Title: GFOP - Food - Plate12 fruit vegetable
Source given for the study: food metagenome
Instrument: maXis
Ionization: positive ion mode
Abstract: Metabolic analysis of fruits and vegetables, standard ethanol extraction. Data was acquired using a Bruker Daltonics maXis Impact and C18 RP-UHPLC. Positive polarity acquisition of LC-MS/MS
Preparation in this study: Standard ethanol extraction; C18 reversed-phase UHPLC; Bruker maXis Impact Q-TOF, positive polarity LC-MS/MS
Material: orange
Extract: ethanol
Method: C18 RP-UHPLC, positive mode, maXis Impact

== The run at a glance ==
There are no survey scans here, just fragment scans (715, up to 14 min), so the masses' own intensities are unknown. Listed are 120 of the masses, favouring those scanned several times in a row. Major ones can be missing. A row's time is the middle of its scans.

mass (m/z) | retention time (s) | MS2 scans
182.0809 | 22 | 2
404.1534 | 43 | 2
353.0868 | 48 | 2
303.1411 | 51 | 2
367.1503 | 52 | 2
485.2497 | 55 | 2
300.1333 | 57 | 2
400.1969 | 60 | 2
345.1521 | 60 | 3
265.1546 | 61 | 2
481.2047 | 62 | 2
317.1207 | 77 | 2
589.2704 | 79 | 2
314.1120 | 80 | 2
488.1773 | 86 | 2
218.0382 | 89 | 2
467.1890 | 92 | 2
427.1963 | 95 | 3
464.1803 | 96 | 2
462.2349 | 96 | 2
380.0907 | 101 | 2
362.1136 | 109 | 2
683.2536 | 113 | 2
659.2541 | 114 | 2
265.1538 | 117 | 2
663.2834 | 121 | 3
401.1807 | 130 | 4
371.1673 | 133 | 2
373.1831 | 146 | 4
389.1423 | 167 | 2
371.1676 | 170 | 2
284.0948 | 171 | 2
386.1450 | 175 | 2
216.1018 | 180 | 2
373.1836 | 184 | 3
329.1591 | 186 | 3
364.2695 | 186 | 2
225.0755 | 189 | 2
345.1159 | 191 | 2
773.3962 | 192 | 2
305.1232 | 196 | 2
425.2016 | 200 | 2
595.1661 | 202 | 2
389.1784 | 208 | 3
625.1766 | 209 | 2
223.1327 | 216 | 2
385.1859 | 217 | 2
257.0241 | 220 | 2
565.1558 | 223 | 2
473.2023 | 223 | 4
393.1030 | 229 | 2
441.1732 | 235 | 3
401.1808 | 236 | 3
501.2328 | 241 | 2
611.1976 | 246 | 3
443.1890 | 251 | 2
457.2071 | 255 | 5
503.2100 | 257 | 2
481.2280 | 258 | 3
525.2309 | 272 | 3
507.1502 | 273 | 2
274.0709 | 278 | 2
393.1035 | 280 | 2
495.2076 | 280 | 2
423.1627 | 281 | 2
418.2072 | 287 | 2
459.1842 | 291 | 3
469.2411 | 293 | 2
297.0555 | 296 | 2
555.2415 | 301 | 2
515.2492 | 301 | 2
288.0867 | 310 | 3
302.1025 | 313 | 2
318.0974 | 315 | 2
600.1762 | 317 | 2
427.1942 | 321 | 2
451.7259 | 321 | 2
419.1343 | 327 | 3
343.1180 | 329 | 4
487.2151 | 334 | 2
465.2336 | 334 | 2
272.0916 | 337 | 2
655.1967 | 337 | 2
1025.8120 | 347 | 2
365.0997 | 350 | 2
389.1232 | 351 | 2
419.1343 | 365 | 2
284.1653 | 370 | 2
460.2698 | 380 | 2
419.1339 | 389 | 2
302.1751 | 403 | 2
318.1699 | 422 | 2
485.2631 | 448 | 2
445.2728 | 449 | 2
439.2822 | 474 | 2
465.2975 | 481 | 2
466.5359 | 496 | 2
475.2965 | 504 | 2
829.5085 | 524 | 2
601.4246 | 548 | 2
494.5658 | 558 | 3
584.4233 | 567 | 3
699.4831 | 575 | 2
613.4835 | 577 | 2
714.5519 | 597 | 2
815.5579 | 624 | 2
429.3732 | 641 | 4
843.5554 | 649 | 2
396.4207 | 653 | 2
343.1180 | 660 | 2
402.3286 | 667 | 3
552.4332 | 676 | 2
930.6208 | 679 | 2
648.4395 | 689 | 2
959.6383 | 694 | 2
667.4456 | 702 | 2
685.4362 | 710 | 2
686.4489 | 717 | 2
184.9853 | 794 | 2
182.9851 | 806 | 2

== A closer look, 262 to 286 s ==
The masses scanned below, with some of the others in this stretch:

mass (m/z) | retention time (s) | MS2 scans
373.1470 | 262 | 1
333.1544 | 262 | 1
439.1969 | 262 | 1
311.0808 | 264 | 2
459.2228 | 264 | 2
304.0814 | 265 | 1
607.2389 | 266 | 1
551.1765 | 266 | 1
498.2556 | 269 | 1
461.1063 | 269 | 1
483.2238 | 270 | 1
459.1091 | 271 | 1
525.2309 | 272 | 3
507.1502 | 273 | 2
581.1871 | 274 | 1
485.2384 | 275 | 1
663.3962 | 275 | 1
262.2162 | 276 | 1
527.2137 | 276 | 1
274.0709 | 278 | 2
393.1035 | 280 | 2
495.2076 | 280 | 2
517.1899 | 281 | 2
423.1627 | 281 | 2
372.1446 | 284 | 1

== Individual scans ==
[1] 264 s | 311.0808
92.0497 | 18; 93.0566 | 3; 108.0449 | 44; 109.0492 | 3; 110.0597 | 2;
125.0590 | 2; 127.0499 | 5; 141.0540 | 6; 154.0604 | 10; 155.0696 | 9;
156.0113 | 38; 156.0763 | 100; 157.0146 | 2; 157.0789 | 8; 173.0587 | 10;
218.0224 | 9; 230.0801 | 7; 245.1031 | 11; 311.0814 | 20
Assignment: [M+H]+ of C12H14N4O4S, probably Sulfadimethoxine, COc1cc(NS(=O)(=O)c2ccc(N)cc2)nc(OC)n1. Confidence 0.79.
Candidates for C12H14N4O4S [M+H]+, with the chance of each:
Sulfadimethoxine, COc1cc(NS(=O)(=O)c2ccc(N)cc2)nc(OC)n1, p=0.79
sulphamoprine, COc1cc(OC)nc(NS(=O)(=O)c2ccc(N)cc2)n1, p=0.09
Sulfadoxine, COc1ncnc(NS(=O)(=O)c2ccc(N)cc2)c1OC, p=0.05
not listed, p=0.07
Assigned peaks:
311.0814 = C12H15N4O4S+ precursor
245.1031 = C12H13N4O2+ loss of H2O2S
218.0224 = C6H8N3O4S+ loss of C6H7N
156.0763 = C6H10N3O2+ loss of C6H5NO2S
156.0113 = C6H6NO2S+ loss of C6H9N3O2
155.0696 = C8H11O3+ loss of C4H4N4OS
154.0604 = C6H8N3O2+ loss of C6H7NO2S
141.0540 = C7H9O3+ loss of C5H6N4OS
127.0499 = C5H7N2O2+ loss of C7H8N2O2S
108.0449 = C6H6NO+
92.0497 = C6H6N+

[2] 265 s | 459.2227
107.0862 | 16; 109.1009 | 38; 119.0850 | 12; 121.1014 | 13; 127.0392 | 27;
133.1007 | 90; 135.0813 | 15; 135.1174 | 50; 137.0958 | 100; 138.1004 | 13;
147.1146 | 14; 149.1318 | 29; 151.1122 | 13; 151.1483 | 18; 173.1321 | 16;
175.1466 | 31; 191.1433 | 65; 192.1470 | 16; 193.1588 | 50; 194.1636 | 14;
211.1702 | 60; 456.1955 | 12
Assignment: Likely formula C22H34O10 ([M+H]+, ion C22H35O10+). Confidence 0.95.
Candidates for C22H34O10 [M+H]+, with the chance of each:
CC1=CC(=O)CC(C)(C)C1CCC(C)OC1OC(COC(=O)CC(=O)O)C(O)C(O)C1O, p=0.12
not listed, p=0.88
Assigned peaks:
193.1588 = C13H21O+
191.1433 = C13H19O+
173.1321 = C13H17+
151.1483 = C11H19+
151.1122 = C10H15O+
149.1318 = C11H17+
137.0958 = C9H13O+
135.1174 = C10H15+
135.0813 = C9H11O+
133.1007 = C10H13+
127.0392 = C6H7O3+
121.1014 = C9H13+
119.0850 = C9H11+
109.1009 = C8H13+
107.0862 = C8H11+

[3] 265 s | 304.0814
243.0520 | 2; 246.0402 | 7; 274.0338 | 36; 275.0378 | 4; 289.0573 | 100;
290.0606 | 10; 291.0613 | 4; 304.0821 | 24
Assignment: Likely formula C15H13NO6 ([M+H]+, ion C15H14NO6+). Confidence 0.98.
Assigned peaks:
304.0821 = C15H14NO6+ precursor
289.0573 = C14H11NO6+•
274.0338 = C13H8NO6+ loss of C2H6
246.0402 = C12H8NO5+ loss of C3H6O

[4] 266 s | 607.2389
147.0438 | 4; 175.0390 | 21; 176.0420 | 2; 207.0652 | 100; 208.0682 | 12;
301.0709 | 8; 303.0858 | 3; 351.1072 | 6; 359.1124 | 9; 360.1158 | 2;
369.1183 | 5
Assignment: Likely formula C30H38O13 ([M+H]+, ion C30H39O13+). Confidence 0.75.
Assigned peaks:
369.1183 = C17H21O9+
359.1124 = C19H19O7+
351.1072 = C17H19O8+
301.0709 = C16H13O6+
207.0652 = C11H11O4+
175.0390 = C10H7O3+

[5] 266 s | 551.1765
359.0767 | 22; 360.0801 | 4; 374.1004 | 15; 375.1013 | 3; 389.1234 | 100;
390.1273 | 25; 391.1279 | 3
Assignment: Likely formula C26H30O13 ([M+H]+, ion C26H31O13+). Confidence 0.98. Class: Flavonoids.
Assigned peaks:
389.1234 = C20H21O8+ loss of C6H10O5
374.1004 = C19H18O8+•
359.0767 = C18H15O8+ loss of C8H16O5

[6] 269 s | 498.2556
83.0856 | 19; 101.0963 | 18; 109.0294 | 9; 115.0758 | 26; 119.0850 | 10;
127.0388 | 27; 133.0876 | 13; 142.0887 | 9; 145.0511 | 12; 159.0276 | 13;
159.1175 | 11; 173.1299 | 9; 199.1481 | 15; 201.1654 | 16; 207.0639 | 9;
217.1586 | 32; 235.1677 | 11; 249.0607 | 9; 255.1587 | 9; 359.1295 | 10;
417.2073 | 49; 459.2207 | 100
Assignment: Small ions: 127.0388 C6H7O3+, 119.0850 C9H11+, 115.0758 C6H11O2+, 101.0963 C6H13O+, 83.0856 C6H11+.

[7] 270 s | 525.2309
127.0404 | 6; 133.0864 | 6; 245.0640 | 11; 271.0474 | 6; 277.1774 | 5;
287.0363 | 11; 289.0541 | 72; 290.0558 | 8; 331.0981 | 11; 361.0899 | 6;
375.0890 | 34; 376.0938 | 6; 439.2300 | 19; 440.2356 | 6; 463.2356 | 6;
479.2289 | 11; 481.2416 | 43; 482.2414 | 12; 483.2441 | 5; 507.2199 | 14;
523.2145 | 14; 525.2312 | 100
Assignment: Likely formula C24H38O11 ([M+Na]+, ion C24H38NaO11+). Confidence 0.92.
Assigned peaks:
525.2312 = C24H38NaO11+ precursor
507.2199 = C24H36NaO10+ loss of H2O
481.2416 = C23H38NaO9+ loss of CO2
439.2300 = C21H36NaO8+ loss of C3H2O3
375.0890 = C13H20NaO11+ loss of C11H18
287.0363 = C9H12NaO9+
277.1774 = C15H26NaO3+
245.0640 = C8H14NaO7+
133.0864 = C6H13O3+

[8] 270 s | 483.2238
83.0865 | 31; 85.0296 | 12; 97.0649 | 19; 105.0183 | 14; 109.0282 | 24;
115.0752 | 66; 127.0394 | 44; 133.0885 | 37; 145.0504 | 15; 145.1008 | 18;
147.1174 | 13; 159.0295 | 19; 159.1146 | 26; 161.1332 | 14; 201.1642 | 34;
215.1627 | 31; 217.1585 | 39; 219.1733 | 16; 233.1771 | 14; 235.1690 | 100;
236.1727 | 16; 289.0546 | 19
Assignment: Small ions: 147.1174 C11H15+, 145.1008 C11H13+, 127.0394 C6H7O3+, 115.0752 C6H11O2+, 109.0282 C6H5O2+, 105.0183 C3H5O4+, 97.0649 C6H9O+. Candidate ion formulas, none certain: C25H31N4O6+, score 0.14.

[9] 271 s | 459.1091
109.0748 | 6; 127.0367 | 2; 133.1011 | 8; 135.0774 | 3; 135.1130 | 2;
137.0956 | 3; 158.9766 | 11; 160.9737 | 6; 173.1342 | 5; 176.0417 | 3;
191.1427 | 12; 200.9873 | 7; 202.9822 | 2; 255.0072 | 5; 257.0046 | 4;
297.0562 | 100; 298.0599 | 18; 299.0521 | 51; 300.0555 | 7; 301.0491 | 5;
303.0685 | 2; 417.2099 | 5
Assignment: Mass differences fit C6H10O5 to 297.0562. Small ions: 133.1011 C10H13+.

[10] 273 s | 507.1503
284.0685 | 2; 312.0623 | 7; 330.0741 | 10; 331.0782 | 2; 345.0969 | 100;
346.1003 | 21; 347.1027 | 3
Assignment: [M+H]+ of C24H26O12; a weak lead is COc1cc(-c2cc(=O)c3c(O)c(OC)c(OC)cc3o2)ccc1OC1OC(CO)C(O)C(O)C1O or something close to it. Confidence 0.52. Class: Flavonoids.
Assigned peaks:
345.0969 = C18H17O7+ loss of C6H10O5
330.0741 = C17H14O7+•

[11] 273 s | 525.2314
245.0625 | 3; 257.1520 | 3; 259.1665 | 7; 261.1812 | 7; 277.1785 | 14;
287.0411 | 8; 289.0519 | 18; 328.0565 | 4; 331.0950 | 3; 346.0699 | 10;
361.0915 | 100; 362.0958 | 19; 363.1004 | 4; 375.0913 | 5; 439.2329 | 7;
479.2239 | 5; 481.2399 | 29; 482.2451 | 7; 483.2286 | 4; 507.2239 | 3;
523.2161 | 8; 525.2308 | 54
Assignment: The ion is C24H38NaO11+. This scan alone may not settle the call.

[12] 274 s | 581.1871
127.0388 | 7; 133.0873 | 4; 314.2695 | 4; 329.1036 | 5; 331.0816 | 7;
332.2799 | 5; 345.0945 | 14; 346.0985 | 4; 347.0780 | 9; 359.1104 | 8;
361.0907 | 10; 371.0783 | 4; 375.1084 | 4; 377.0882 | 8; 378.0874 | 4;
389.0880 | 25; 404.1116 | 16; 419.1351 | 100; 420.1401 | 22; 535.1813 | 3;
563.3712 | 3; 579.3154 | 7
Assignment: Likely formula C27H32O14 ([M+H]+, ion C27H33O14+). Confidence 0.78.
Assigned peaks:
419.1351 = C21H23O9+ loss of C6H10O5
404.1116 = C20H20O9+•
389.0880 = C19H17O9+ loss of C8H16O5
377.0882 = C18H17O9+
375.1084 = C19H19O8+
361.0907 = C18H17O8+
331.0816 = C17H15O7+
127.0388 = C6H7O3+

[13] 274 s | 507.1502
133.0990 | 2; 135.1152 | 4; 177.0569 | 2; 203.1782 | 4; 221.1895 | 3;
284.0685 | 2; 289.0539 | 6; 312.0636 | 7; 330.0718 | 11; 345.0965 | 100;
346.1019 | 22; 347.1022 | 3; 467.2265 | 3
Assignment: [M+H]+ of C24H26O12; a weak lead is COc1cc(-c2cc(=O)c3c(O)c(OC)c(OC)cc3o2)ccc1OC1OC(CO)C(O)C(O)C1O or something close to it. Confidence 0.52. Class: Flavonoids.
Assigned peaks:
345.0965 = C18H17O7+ loss of C6H10O5
330.0718 = C17H14O7+•

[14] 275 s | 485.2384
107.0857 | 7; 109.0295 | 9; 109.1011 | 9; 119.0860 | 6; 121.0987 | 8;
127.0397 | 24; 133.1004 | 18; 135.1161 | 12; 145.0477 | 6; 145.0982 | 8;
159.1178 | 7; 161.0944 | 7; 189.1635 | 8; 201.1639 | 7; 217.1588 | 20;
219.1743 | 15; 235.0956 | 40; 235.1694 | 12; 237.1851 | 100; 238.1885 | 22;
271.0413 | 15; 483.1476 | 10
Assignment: Likely formula C24H36O10 ([M+H]+, ion C24H37O10+). Confidence 0.95. Class: Prenol lipids.
Assigned peaks:
237.1851 = C15H25O2+
235.1694 = C15H23O2+
235.0956 = C13H15O4+
219.1743 = C15H23O+
217.1588 = C15H21O+
201.1639 = C15H21+
189.1635 = C14H21+
135.1161 = C10H15+
133.1004 = C10H13+
127.0397 = C6H7O3+
119.0860 = C9H11+
109.1011 = C8H13+
107.0857 = C8H11+

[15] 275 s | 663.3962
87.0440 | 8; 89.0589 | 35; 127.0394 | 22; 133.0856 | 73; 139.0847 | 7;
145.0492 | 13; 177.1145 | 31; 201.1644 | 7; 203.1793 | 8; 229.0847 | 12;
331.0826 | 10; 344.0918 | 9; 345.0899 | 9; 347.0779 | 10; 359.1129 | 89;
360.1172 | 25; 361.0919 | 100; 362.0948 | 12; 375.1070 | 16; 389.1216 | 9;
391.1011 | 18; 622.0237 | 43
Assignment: Small ions: 127.0394 C6H7O3+, 89.0589 C4H9O2+, 87.0440 C4H7O2+. Possible markers: 89.0589 (polyethylene glycol unit).

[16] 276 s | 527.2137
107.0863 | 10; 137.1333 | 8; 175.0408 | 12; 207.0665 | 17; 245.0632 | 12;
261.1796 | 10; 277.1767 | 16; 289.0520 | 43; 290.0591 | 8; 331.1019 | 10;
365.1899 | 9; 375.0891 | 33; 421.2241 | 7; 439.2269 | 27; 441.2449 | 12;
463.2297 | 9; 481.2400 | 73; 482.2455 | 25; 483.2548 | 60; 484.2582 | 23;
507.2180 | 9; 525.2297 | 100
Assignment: Not annotated.

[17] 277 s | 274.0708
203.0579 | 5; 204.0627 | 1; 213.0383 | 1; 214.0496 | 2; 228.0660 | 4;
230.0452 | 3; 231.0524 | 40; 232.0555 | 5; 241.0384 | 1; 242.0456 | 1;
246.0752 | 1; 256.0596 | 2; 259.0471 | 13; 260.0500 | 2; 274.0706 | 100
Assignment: Likely formula C14H11NO5 ([M+H]+, ion C14H12NO5+). Confidence 0.99.
Assigned peaks:
274.0706 = C14H12NO5+ precursor
259.0471 = C13H9NO5+•
256.0596 = C14H10NO4+ loss of H2O
231.0524 = C12H9NO4+•
230.0452 = C12H8NO4+ loss of C2H4O
228.0660 = C13H10NO3+ loss of CH2O2
214.0496 = C12H8NO3+ loss of C2H4O2
203.0579 = C11H9NO3+•

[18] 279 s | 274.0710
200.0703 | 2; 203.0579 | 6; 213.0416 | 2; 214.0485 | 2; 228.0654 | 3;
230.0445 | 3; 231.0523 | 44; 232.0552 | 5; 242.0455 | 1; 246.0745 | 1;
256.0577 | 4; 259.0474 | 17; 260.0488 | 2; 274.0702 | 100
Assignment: Likely formula C14H11NO5 ([M+H]+, ion C14H12NO5+). Confidence 0.99.
Assigned peaks:
274.0702 = C14H12NO5+ precursor
259.0474 = C13H9NO5+•
231.0523 = C12H9NO4+•
230.0445 = C12H8NO4+ loss of C2H4O
228.0654 = C13H10NO3+ loss of CH2O2
203.0579 = C11H9NO3+•
200.0703 = C12H10NO2+ loss of C2H2O3

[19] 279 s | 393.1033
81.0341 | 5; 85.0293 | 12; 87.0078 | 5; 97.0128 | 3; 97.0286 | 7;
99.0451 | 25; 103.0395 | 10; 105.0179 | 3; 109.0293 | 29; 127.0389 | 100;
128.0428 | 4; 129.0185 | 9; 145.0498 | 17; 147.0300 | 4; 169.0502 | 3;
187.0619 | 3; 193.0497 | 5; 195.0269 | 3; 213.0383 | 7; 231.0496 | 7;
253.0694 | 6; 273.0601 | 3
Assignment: The ion is C15H21O12+. Confidence 0.98.
Assigned peaks:
253.0694 = C12H13O6+ loss of C3H8O6
231.0496 = C9H11O7+ loss of C6H10O5
213.0383 = C9H9O6+ loss of C6H12O6
193.0497 = C10H9O4+
145.0498 = C6H9O4+
129.0185 = C5H5O4+
127.0389 = C6H7O3+
109.0293 = C6H5O2+
103.0395 = C4H7O3+
97.0286 = C5H5O2+
87.0078 = C3H3O3+
85.0293 = C4H5O2+
81.0341 = C5H5O+

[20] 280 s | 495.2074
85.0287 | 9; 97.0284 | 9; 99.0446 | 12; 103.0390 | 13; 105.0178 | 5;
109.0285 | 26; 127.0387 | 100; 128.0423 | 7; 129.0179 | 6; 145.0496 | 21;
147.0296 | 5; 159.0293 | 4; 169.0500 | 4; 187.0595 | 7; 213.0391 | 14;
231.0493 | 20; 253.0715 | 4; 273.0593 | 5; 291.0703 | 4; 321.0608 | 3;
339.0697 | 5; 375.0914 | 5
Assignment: The ion is C21H35O13+. Confidence 0.98.
Assigned peaks:
291.0703 = C11H15O9+
273.0593 = C11H13O8+
231.0493 = C9H11O7+
213.0391 = C9H9O6+
187.0595 = C8H11O5+
147.0296 = C5H7O5+
145.0496 = C6H9O4+
129.0179 = C5H5O4+
127.0387 = C6H7O3+
109.0285 = C6H5O2+
105.0178 = C3H5O4+
103.0390 = C4H7O3+
99.0446 = C5H7O2+
97.0284 = C5H5O2+
85.0287 = C4H5O2+

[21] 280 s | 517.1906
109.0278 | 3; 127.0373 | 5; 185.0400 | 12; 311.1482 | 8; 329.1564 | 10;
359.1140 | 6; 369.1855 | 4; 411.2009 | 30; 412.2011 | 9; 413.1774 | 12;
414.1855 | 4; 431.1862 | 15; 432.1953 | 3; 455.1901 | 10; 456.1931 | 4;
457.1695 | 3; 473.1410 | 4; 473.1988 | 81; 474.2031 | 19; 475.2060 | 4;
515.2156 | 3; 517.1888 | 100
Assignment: Likely formula C21H34O13 ([M+Na]+, ion C21H34NaO13+). Another ion of the same compound would help confirm this. Confidence 0.90.
Assigned peaks:
517.1888 = C21H34NaO13+ precursor
473.1988 = C20H34NaO11+ loss of CO2
455.1901 = C20H32NaO10+ loss of CH2O3
413.1774 = C18H30NaO9+ loss of C3H4O4
329.1564 = C14H26NaO7+ loss of C7H8O6
311.1482 = C16H23O6+
127.0373 = C4H8NaO3+

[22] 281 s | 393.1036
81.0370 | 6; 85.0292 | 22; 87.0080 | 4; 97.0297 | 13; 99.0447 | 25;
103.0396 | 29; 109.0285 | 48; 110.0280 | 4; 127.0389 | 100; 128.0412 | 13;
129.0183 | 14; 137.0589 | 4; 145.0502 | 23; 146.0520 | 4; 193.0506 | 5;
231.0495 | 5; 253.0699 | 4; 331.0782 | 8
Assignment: The ion is C15H21O12+. Confidence 0.98.
Assigned peaks:
231.0495 = C9H11O7+ loss of C6H10O5
145.0502 = C6H9O4+
137.0589 = C8H9O2+
129.0183 = C5H5O4+
127.0389 = C6H7O3+
109.0285 = C6H5O2+
103.0396 = C4H7O3+
99.0447 = C5H7O2+
85.0292 = C4H5O2+

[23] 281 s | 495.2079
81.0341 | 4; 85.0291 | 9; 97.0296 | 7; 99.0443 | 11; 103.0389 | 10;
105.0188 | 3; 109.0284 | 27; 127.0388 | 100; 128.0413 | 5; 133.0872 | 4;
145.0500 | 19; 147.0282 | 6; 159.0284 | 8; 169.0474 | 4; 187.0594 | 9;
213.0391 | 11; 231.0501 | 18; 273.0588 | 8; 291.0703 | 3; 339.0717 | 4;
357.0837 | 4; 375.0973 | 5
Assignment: Appears at about the same time as scan 21, and together they fit one molecule, C21H34O13, as [M+Na]+ there and [M+H]+ here. The ion is then C21H35O13+.
Assigned peaks:
231.0501 = C9H11O7+
213.0391 = C9H9O6+
187.0594 = C8H11O5+
159.0284 = C6H7O5+
147.0282 = C5H7O5+
145.0500 = C6H9O4+
127.0388 = C6H7O3+
109.0284 = C6H5O2+
103.0389 = C4H7O3+
99.0443 = C5H7O2+
85.0291 = C4H5O2+
81.0341 = C5H5O+

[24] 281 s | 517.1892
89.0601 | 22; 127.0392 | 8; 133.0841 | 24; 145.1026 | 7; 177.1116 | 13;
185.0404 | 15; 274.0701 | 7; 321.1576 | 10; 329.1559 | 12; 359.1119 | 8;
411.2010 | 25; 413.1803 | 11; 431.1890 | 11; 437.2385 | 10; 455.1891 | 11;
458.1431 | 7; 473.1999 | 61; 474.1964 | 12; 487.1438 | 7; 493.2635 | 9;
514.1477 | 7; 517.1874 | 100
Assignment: The ion is C21H34NaO13+. Another ion of the same compound would help confirm this.

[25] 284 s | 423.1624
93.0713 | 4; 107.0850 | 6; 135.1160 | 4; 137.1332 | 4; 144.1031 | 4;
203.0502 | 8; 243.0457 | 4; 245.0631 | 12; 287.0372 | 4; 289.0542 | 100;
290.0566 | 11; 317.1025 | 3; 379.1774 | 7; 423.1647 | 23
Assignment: Likely formula C19H28O9 ([M+Na]+, ion C19H28NaO9+). Confidence 0.95. Class: Prenol lipids.
Assigned peaks:
423.1647 = C19H28NaO9+ precursor
289.0542 = C11H13O9+ loss of C8H15Na
245.0631 = C8H14NaO7+ loss of C11H14O2
135.1160 = C10H15+
107.0850 = C8H11+

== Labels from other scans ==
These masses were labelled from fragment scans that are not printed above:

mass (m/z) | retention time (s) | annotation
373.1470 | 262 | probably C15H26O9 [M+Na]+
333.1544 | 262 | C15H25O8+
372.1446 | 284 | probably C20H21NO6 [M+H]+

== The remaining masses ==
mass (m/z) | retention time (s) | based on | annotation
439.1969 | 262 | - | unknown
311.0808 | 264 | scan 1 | likely Sulfadimethoxine, C12H14N4O4S [M+H]+, often an added standard
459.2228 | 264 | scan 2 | probably C22H34O10 [M+H]+
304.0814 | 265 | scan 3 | probably C15H13NO6 [M+H]+
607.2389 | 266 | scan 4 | probably C30H38O13 [M+H]+
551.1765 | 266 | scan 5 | probably C26H30O13 [M+H]+
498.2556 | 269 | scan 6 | unknown
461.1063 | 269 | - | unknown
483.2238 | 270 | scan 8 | unknown
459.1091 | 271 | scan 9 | unknown
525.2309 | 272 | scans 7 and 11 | probably C24H38O11 [M+Na]+
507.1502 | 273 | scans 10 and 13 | tentatively COc1cc(-c2cc(=O)c3c(O)c(OC)c(OC)cc3o2)ccc1OC1OC(CO)C(O)C(O)C1O or an isomer, C24H26O12 [M+H]+
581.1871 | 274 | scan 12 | probably C27H32O14 [M+H]+
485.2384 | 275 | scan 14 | probably C24H36O10 [M+H]+
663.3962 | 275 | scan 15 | unknown
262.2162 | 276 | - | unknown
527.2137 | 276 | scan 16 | unknown
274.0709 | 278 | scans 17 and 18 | probably C14H11NO5 [M+H]+
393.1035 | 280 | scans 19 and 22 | C15H21O12+
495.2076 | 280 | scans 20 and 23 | probably C21H34O13 [M+H]+
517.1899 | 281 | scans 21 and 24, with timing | probably [M+Na]+ of the molecule that gives 495.2076 (C21H34O13)
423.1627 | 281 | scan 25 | probably C19H28O9 [M+Na]+

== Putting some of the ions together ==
- At 280 s, 2 masses probably come from one molecule, C21H34O13: 495.2076 [M+H]+ and 517.1899 [M+Na]+.